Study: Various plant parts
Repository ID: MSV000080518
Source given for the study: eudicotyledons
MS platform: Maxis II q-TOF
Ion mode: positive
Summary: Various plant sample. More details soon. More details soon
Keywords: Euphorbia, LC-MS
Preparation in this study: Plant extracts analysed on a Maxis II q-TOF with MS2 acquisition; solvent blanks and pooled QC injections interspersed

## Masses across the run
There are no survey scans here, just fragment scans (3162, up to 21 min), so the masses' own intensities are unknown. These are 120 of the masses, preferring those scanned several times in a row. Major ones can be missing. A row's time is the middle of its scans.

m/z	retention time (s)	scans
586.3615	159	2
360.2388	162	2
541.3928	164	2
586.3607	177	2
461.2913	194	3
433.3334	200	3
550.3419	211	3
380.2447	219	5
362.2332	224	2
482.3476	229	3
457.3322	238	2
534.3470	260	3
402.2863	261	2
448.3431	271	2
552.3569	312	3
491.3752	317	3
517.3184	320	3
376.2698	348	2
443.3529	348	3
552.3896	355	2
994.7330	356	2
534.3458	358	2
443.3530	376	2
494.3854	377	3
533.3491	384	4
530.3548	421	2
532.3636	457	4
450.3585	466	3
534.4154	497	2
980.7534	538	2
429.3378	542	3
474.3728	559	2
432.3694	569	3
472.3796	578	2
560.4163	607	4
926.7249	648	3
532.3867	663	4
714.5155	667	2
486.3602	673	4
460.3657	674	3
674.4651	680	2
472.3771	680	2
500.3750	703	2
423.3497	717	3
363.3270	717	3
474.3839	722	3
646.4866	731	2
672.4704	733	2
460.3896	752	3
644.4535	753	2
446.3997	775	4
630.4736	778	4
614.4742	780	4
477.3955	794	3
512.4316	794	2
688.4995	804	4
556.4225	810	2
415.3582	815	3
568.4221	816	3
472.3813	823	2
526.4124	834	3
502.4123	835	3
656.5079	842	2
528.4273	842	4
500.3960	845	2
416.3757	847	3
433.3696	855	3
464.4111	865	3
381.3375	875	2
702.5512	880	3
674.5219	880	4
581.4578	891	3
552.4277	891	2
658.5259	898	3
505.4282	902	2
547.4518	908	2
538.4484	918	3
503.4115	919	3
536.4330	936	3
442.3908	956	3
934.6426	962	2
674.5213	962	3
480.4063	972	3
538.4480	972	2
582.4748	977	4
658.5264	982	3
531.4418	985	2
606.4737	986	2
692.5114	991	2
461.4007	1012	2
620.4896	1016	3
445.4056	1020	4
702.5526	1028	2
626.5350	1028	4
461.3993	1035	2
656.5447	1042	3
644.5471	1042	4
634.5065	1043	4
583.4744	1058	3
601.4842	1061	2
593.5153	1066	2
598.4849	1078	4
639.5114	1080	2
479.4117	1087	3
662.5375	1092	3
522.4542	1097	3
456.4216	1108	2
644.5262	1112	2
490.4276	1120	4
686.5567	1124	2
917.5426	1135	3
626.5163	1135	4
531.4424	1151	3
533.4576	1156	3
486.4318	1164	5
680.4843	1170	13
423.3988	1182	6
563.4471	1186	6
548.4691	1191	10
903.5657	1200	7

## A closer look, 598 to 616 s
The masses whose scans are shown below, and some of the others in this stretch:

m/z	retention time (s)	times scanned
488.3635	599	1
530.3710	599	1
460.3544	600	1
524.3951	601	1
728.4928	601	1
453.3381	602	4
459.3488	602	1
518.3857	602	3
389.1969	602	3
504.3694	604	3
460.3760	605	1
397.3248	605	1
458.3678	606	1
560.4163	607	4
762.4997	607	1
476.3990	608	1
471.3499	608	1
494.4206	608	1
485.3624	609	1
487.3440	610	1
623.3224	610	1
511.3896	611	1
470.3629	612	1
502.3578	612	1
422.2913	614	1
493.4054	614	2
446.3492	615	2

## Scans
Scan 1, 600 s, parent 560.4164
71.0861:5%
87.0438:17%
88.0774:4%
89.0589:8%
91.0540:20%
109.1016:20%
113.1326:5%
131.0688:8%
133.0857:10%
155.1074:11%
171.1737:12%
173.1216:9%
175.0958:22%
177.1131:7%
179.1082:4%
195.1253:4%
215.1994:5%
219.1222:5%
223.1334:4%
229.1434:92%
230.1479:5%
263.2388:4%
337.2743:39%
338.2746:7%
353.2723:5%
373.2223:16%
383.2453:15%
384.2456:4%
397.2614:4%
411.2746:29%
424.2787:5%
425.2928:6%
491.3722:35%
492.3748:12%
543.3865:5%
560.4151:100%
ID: By mass alone: 113.1326 C8H17+, 109.1016 C8H13+, 91.0540 C7H7+, 87.0438 C4H7O2+, 71.0861 C5H11+.

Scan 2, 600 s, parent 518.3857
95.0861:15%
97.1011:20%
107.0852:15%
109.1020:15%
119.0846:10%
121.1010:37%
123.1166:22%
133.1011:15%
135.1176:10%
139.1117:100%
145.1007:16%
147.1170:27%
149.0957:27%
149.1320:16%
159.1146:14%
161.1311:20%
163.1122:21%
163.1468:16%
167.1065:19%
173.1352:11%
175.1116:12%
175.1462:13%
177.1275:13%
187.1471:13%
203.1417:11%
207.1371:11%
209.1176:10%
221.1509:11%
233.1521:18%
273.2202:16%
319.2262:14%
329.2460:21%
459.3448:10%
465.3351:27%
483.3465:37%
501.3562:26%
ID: Ion C31H52NO5+, likely [M+NH4]+ of C31H48O5; structure open.
Assigned peaks:
- 501.3562: C31H49O5+
- 483.3465: C31H47O4+
- 465.3351: C31H45O3+
- 319.2262: C20H31O3+
- 209.1176: C12H17O3+
- 177.1275: C12H17O+
- 175.1116: C12H15O+
- 167.1065: C10H15O2+
- 163.1122: C11H15O+
- 149.0957: C10H13O+
- 145.1007: C11H13+
- 139.1117: C9H15O+
- 109.1020: C8H13+
- 107.0852: C8H11+
- 97.1011: C7H13+
- 95.0861: C7H11+

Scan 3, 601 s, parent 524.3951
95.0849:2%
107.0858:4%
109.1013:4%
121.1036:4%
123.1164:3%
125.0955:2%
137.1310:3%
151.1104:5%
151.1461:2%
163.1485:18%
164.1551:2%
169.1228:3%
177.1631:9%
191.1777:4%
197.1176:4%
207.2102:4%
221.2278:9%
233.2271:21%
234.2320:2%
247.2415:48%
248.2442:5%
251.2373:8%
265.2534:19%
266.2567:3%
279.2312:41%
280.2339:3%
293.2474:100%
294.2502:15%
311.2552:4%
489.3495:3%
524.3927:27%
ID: Ion formula probably C30H54NO6+. This scan alone may not settle the call.
Assigned peaks:
- 524.3927: C30H54NO6+ precursor
- 293.2474: C19H33O2+
- 279.2312: C18H31O2+
- 265.2534: C18H33O+
- 251.2373: C17H31O+
- 247.2415: C18H31+
- 233.2271: C17H29+
- 221.2278: C16H29+
- 197.1176: C11H17O3+

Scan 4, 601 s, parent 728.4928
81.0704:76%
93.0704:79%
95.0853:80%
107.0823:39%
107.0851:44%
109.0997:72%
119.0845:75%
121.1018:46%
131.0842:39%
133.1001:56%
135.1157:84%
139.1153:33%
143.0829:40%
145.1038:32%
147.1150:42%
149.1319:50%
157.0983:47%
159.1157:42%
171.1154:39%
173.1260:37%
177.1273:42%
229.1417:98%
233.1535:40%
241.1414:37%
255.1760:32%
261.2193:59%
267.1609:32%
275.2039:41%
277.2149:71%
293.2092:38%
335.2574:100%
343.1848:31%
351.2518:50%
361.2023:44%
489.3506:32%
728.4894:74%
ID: By mass alone: 95.0853 C7H11+, 93.0704 C7H9+, 81.0704 C6H9+.

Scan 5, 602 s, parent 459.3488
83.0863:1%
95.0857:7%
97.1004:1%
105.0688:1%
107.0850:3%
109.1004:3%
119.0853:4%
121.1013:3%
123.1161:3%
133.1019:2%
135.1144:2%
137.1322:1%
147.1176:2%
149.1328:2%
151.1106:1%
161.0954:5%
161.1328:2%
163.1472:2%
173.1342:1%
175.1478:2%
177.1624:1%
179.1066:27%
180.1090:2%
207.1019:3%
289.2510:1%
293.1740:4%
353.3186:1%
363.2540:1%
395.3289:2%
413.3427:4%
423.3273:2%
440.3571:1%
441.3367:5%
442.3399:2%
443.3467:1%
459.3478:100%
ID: Ion formula C29H47O4+; adduct and structure open.
Assigned peaks:
- 459.3478: C29H47O4+ precursor
- 441.3367: C29H45O3+
- 423.3273: C29H43O2+
- 413.3427: C28H45O2+
- 363.2540: C22H35O4+
- 293.1740: C17H25O4+
- 207.1019: C12H15O3+
- 179.1066: C11H15O2+
- 173.1342: C13H17+
- 137.1322: C10H17+
- 119.0853: C9H11+
- 107.0850: C8H11+
- 95.0857: C7H11+
- 83.0863: C6H11+

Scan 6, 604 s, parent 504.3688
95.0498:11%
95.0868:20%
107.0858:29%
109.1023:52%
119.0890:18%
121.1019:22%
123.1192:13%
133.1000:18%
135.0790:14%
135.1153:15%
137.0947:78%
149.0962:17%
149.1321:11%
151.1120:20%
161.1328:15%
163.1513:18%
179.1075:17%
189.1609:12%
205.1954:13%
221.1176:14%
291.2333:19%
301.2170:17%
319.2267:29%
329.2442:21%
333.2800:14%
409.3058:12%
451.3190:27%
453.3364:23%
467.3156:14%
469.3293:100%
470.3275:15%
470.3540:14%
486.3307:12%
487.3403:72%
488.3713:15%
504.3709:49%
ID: Ion formula C30H50NO5+; adduct and structure open. This scan alone may not settle the call.

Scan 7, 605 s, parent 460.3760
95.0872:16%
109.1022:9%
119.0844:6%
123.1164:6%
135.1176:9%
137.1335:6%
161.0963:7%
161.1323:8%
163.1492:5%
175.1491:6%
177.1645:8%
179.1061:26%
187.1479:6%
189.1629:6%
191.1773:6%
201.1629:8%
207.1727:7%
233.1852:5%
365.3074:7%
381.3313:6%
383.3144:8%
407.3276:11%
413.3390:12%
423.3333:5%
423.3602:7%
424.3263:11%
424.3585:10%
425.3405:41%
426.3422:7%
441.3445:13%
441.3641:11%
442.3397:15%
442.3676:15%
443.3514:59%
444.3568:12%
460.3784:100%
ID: Ion formula C29H50NO3+; adduct and structure open. This scan alone may not settle the call.
Assigned peaks:
- 460.3784: C29H50NO3+ precursor
- 443.3514: C29H47O3+
- 442.3676: C29H48NO2+
- 441.3641: C29H47NO2+•
- 425.3405: C29H45O2+
- 424.3585: C29H46NO+
- 365.3074: C23H41O3+
- 187.1479: C14H19+
- 177.1645: C13H21+
- 161.0963: C11H13O+
- 137.1335: C10H17+
- 109.1022: C8H13+

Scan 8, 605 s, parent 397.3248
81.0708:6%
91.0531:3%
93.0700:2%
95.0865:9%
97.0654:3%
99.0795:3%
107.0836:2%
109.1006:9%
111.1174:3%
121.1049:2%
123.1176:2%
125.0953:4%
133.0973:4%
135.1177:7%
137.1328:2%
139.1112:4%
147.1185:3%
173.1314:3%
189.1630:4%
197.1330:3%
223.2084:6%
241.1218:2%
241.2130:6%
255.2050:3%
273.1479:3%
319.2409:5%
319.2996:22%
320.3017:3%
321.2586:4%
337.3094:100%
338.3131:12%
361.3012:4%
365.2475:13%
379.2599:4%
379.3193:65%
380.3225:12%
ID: By mass alone: 95.0865 C7H11+, 81.0708 C6H9+.

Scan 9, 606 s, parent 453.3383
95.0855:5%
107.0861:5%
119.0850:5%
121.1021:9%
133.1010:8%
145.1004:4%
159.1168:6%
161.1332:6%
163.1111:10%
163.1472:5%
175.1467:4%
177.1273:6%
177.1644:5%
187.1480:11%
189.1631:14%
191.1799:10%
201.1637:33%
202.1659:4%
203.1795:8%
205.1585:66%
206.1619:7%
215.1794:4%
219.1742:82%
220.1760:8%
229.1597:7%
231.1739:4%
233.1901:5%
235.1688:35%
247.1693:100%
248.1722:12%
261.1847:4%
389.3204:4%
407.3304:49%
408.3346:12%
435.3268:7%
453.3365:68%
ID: Ion formula C30H45O3+; adduct and structure open.
Assigned peaks:
- 453.3365: C30H45O3+ precursor
- 435.3268: C30H43O2+
- 407.3304: C29H43O+
- 247.1693: C16H23O2+
- 235.1688: C15H23O2+
- 233.1901: C16H25O+
- 229.1597: C16H21O+
- 219.1742: C15H23O+
- 205.1585: C14H21O+
- 203.1795: C15H23+
- 201.1637: C15H21+
- 191.1799: C14H23+
- 187.1480: C14H19+
- 177.1644: C13H21+
- 177.1273: C12H17O+
- 119.0850: C9H11+
- 107.0861: C8H11+
- 95.0855: C7H11+

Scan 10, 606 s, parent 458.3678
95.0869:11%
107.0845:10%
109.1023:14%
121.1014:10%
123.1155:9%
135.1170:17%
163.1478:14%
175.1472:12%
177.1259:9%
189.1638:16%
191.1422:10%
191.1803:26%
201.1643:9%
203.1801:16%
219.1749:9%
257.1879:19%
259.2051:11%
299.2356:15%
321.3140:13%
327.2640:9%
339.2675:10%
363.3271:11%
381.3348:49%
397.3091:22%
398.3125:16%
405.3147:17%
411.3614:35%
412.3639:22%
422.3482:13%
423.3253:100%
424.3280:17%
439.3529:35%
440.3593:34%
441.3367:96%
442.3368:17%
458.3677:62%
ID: Mass differences fit H2O to 440.3593, 2 H2O to 422.3482, CH2O2 to 412.3639. By mass alone: 109.1023 C8H13+, 95.0869 C7H11+.

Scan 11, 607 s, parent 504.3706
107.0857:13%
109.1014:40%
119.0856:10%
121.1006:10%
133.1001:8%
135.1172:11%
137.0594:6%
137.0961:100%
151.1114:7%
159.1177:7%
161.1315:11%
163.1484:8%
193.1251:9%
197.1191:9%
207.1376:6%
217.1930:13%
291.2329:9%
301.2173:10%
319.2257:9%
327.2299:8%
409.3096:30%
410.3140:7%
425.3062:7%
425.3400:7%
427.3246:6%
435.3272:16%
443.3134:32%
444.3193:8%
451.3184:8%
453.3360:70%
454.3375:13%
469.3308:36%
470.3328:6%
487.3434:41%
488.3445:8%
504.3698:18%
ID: Ion C30H50NO5+, likely [M+NH4]+ of C30H46O5; structure open.
Assigned peaks:
- 504.3698: C30H50NO5+ precursor
- 487.3434: C30H47O5+
- 469.3308: C30H45O4+
- 427.3246: C28H43O3+
- 425.3062: C28H41O3+
- 409.3096: C28H41O2+
- 301.2173: C20H29O2+
- 291.2329: C19H31O2+
- 207.1376: C13H19O2+
- 197.1191: C11H17O3+
- 151.1114: C10H15O+
- 137.0961: C9H13O+
- 137.0594: C8H9O2+
- 119.0856: C9H11+
- 109.1014: C8H13+
- 107.0857: C8H11+

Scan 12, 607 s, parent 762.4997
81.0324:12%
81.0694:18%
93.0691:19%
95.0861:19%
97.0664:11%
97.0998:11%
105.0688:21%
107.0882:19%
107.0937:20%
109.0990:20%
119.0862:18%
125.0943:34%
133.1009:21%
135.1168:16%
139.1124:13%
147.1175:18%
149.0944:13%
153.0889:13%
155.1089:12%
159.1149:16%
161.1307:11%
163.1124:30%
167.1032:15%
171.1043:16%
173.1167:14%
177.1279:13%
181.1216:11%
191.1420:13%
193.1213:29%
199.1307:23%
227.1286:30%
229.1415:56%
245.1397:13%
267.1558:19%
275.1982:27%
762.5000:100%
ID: By mass alone: 119.0862 C9H11+, 95.0861 C7H11+.

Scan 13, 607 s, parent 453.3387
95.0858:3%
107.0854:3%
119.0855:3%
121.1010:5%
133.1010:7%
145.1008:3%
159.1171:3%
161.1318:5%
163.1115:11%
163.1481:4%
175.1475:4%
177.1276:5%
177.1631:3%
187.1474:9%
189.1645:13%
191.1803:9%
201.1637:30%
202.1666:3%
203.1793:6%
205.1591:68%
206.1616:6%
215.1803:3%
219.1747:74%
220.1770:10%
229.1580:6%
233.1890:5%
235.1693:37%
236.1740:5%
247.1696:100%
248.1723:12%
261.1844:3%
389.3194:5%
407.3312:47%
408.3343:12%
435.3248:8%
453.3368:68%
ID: Ion formula C30H45O3+; adduct and structure open.
Assigned peaks:
- 453.3368: C30H45O3+ precursor
- 435.3248: C30H43O2+
- 407.3312: C29H43O+
- 389.3194: C29H41+
- 247.1696: C16H23O2+
- 235.1693: C15H23O2+
- 219.1747: C15H23O+
- 205.1591: C14H21O+
- 203.1793: C15H23+
- 201.1637: C15H21+
- 191.1803: C14H23+
- 189.1645: C14H21+
- 177.1276: C12H17O+
- 163.1115: C11H15O+

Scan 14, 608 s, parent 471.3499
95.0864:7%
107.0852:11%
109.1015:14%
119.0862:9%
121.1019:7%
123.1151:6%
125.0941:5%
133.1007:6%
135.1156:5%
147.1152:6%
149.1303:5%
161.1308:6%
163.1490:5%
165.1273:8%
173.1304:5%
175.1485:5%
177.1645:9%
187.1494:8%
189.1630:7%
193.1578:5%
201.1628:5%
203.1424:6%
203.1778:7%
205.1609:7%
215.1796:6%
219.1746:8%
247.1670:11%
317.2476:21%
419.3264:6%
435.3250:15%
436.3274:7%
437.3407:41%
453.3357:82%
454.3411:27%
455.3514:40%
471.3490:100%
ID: Ion C30H47O4+, likely [M+H]+ of C30H46O4; structure open.
Assigned peaks:
- 471.3490: C30H47O4+ precursor
- 453.3357: C30H45O3+
- 435.3250: C30H43O2+
- 317.2476: C21H33O2+
- 219.1746: C15H23O+
- 215.1796: C16H23+
- 187.1494: C14H19+
- 177.1645: C13H21+
- 165.1273: C11H17O+
- 119.0862: C9H11+
- 109.1015: C8H13+
- 107.0852: C8H11+
- 95.0864: C7H11+

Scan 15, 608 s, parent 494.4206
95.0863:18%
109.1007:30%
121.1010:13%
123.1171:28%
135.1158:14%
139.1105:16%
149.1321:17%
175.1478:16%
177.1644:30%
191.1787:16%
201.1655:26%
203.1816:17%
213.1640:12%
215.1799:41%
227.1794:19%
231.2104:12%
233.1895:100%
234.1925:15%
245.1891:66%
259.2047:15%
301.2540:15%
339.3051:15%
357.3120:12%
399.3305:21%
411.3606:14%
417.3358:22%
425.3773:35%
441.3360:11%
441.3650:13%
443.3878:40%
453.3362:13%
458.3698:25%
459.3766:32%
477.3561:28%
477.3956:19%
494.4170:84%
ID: Mass differences fit NH3 to 477.3956. By mass alone: 95.0863 C7H11+.

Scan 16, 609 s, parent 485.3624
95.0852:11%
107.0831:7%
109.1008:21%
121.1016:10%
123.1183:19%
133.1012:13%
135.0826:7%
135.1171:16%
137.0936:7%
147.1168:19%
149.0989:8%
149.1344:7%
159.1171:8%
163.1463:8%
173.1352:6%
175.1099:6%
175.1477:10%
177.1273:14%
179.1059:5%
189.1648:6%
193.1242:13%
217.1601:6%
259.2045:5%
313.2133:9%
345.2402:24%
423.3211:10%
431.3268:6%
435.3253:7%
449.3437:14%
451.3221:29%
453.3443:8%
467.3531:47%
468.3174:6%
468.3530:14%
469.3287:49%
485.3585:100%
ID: Tentative formulas, best first: C29H50NaO4+, score 0.10. Mass differences fit H2O to 467.3531, 2 H2O to 449.3437. By mass alone: 95.0852 C7H11+.

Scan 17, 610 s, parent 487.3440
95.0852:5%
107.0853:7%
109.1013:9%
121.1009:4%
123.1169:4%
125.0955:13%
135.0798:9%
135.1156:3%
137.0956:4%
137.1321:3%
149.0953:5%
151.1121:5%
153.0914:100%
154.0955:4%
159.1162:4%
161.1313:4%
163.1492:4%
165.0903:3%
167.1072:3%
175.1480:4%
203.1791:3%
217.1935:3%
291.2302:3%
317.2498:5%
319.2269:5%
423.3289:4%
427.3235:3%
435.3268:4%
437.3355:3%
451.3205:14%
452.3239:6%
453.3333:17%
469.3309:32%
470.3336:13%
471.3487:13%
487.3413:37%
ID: Ion formula C30H47O5+; adduct and structure open. This scan alone may not settle the call.
Assigned peaks:
- 487.3413: C30H47O5+ precursor
- 469.3309: C30H45O4+
- 451.3205: C30H43O3+
- 319.2269: C20H31O3+
- 317.2498: C21H33O2+
- 153.0914: C9H13O2+
- 151.1121: C10H15O+
- 137.0956: C9H13O+
- 125.0955: C8H13O+
- 109.1013: C8H13+
- 107.0853: C8H11+
- 95.0852: C7H11+

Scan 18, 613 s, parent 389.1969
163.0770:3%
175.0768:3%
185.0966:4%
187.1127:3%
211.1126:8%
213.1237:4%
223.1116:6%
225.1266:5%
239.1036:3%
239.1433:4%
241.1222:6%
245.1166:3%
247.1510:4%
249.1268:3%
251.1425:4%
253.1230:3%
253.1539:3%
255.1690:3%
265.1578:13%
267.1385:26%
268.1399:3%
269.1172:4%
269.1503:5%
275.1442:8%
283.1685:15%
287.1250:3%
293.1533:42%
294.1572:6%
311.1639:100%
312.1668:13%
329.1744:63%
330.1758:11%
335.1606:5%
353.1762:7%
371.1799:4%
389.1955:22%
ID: Ion C22H29O6+, likely [M+H]+ of C22H28O6; structure open. Class: Prenol lipids.
Assigned peaks:
- 389.1955: C22H29O6+ precursor
- 353.1762: C22H25O4+
- 329.1744: C20H25O4+
- 311.1639: C20H23O3+
- 293.1533: C20H21O2+
- 283.1685: C19H23O2+
- 275.1442: C20H19O+
- 267.1385: C18H19O2+
- 241.1222: C16H17O2+
- 223.1116: C16H15O+
- 211.1126: C15H15O+
- 185.0966: C13H13O+

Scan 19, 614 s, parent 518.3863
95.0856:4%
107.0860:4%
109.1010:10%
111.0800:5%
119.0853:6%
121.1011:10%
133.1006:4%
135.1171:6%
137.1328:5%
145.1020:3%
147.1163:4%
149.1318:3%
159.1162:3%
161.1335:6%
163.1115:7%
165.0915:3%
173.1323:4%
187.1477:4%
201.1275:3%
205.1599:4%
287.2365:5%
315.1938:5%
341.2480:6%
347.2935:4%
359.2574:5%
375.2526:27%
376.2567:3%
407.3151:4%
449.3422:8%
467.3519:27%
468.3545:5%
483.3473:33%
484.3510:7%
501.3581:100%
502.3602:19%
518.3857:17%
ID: Ion C31H52NO5+, likely [M+NH4]+ of C31H48O5; structure open.
Assigned peaks:
- 518.3857: C31H52NO5+ precursor
- 501.3581: C31H49O5+
- 483.3473: C31H47O4+
- 407.3151: C25H43O4+
- 375.2526: C23H35O4+
- 359.2574: C23H35O3+
- 341.2480: C23H33O2+
- 287.2365: C20H31O+
- 205.1599: C14H21O+
- 187.1477: C14H19+
- 173.1323: C13H17+
- 163.1115: C11H15O+
- 137.1328: C10H17+
- 119.0853: C9H11+
- 111.0800: C7H11O+
- 109.1010: C8H13+

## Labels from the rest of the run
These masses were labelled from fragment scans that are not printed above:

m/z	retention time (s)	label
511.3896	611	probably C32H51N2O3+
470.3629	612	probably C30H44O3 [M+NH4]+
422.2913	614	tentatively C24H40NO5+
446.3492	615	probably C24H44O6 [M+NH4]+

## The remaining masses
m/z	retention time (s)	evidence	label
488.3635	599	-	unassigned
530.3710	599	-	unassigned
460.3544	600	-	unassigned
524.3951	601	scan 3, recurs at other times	tentatively C30H54NO6+ (perhaps background, or a peak's tail)
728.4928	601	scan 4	unassigned
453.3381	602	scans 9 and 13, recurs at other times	C30H45O3+ (perhaps background, or a peak's tail)
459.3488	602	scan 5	C29H47O4+
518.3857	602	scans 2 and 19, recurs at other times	probably C31H48O5 [M+NH4]+ (perhaps background, or a peak's tail)
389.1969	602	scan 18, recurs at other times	probably C22H28O6 [M+H]+ (perhaps background, or a peak's tail)
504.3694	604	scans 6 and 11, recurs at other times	probably C30H46O5 [M+NH4]+ (perhaps background, or a peak's tail)
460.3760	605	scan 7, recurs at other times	probably C29H50NO3+ (perhaps background, or a peak's tail)
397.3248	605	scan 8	unassigned
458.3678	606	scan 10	unassigned
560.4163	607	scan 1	unassigned
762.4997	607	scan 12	unassigned
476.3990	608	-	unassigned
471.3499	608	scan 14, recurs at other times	probably C30H46O4 [M+H]+ (perhaps background, or a peak's tail)
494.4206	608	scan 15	unassigned
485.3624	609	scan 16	unassigned
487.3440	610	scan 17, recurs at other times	probably C30H47O5+ (perhaps background, or a peak's tail)
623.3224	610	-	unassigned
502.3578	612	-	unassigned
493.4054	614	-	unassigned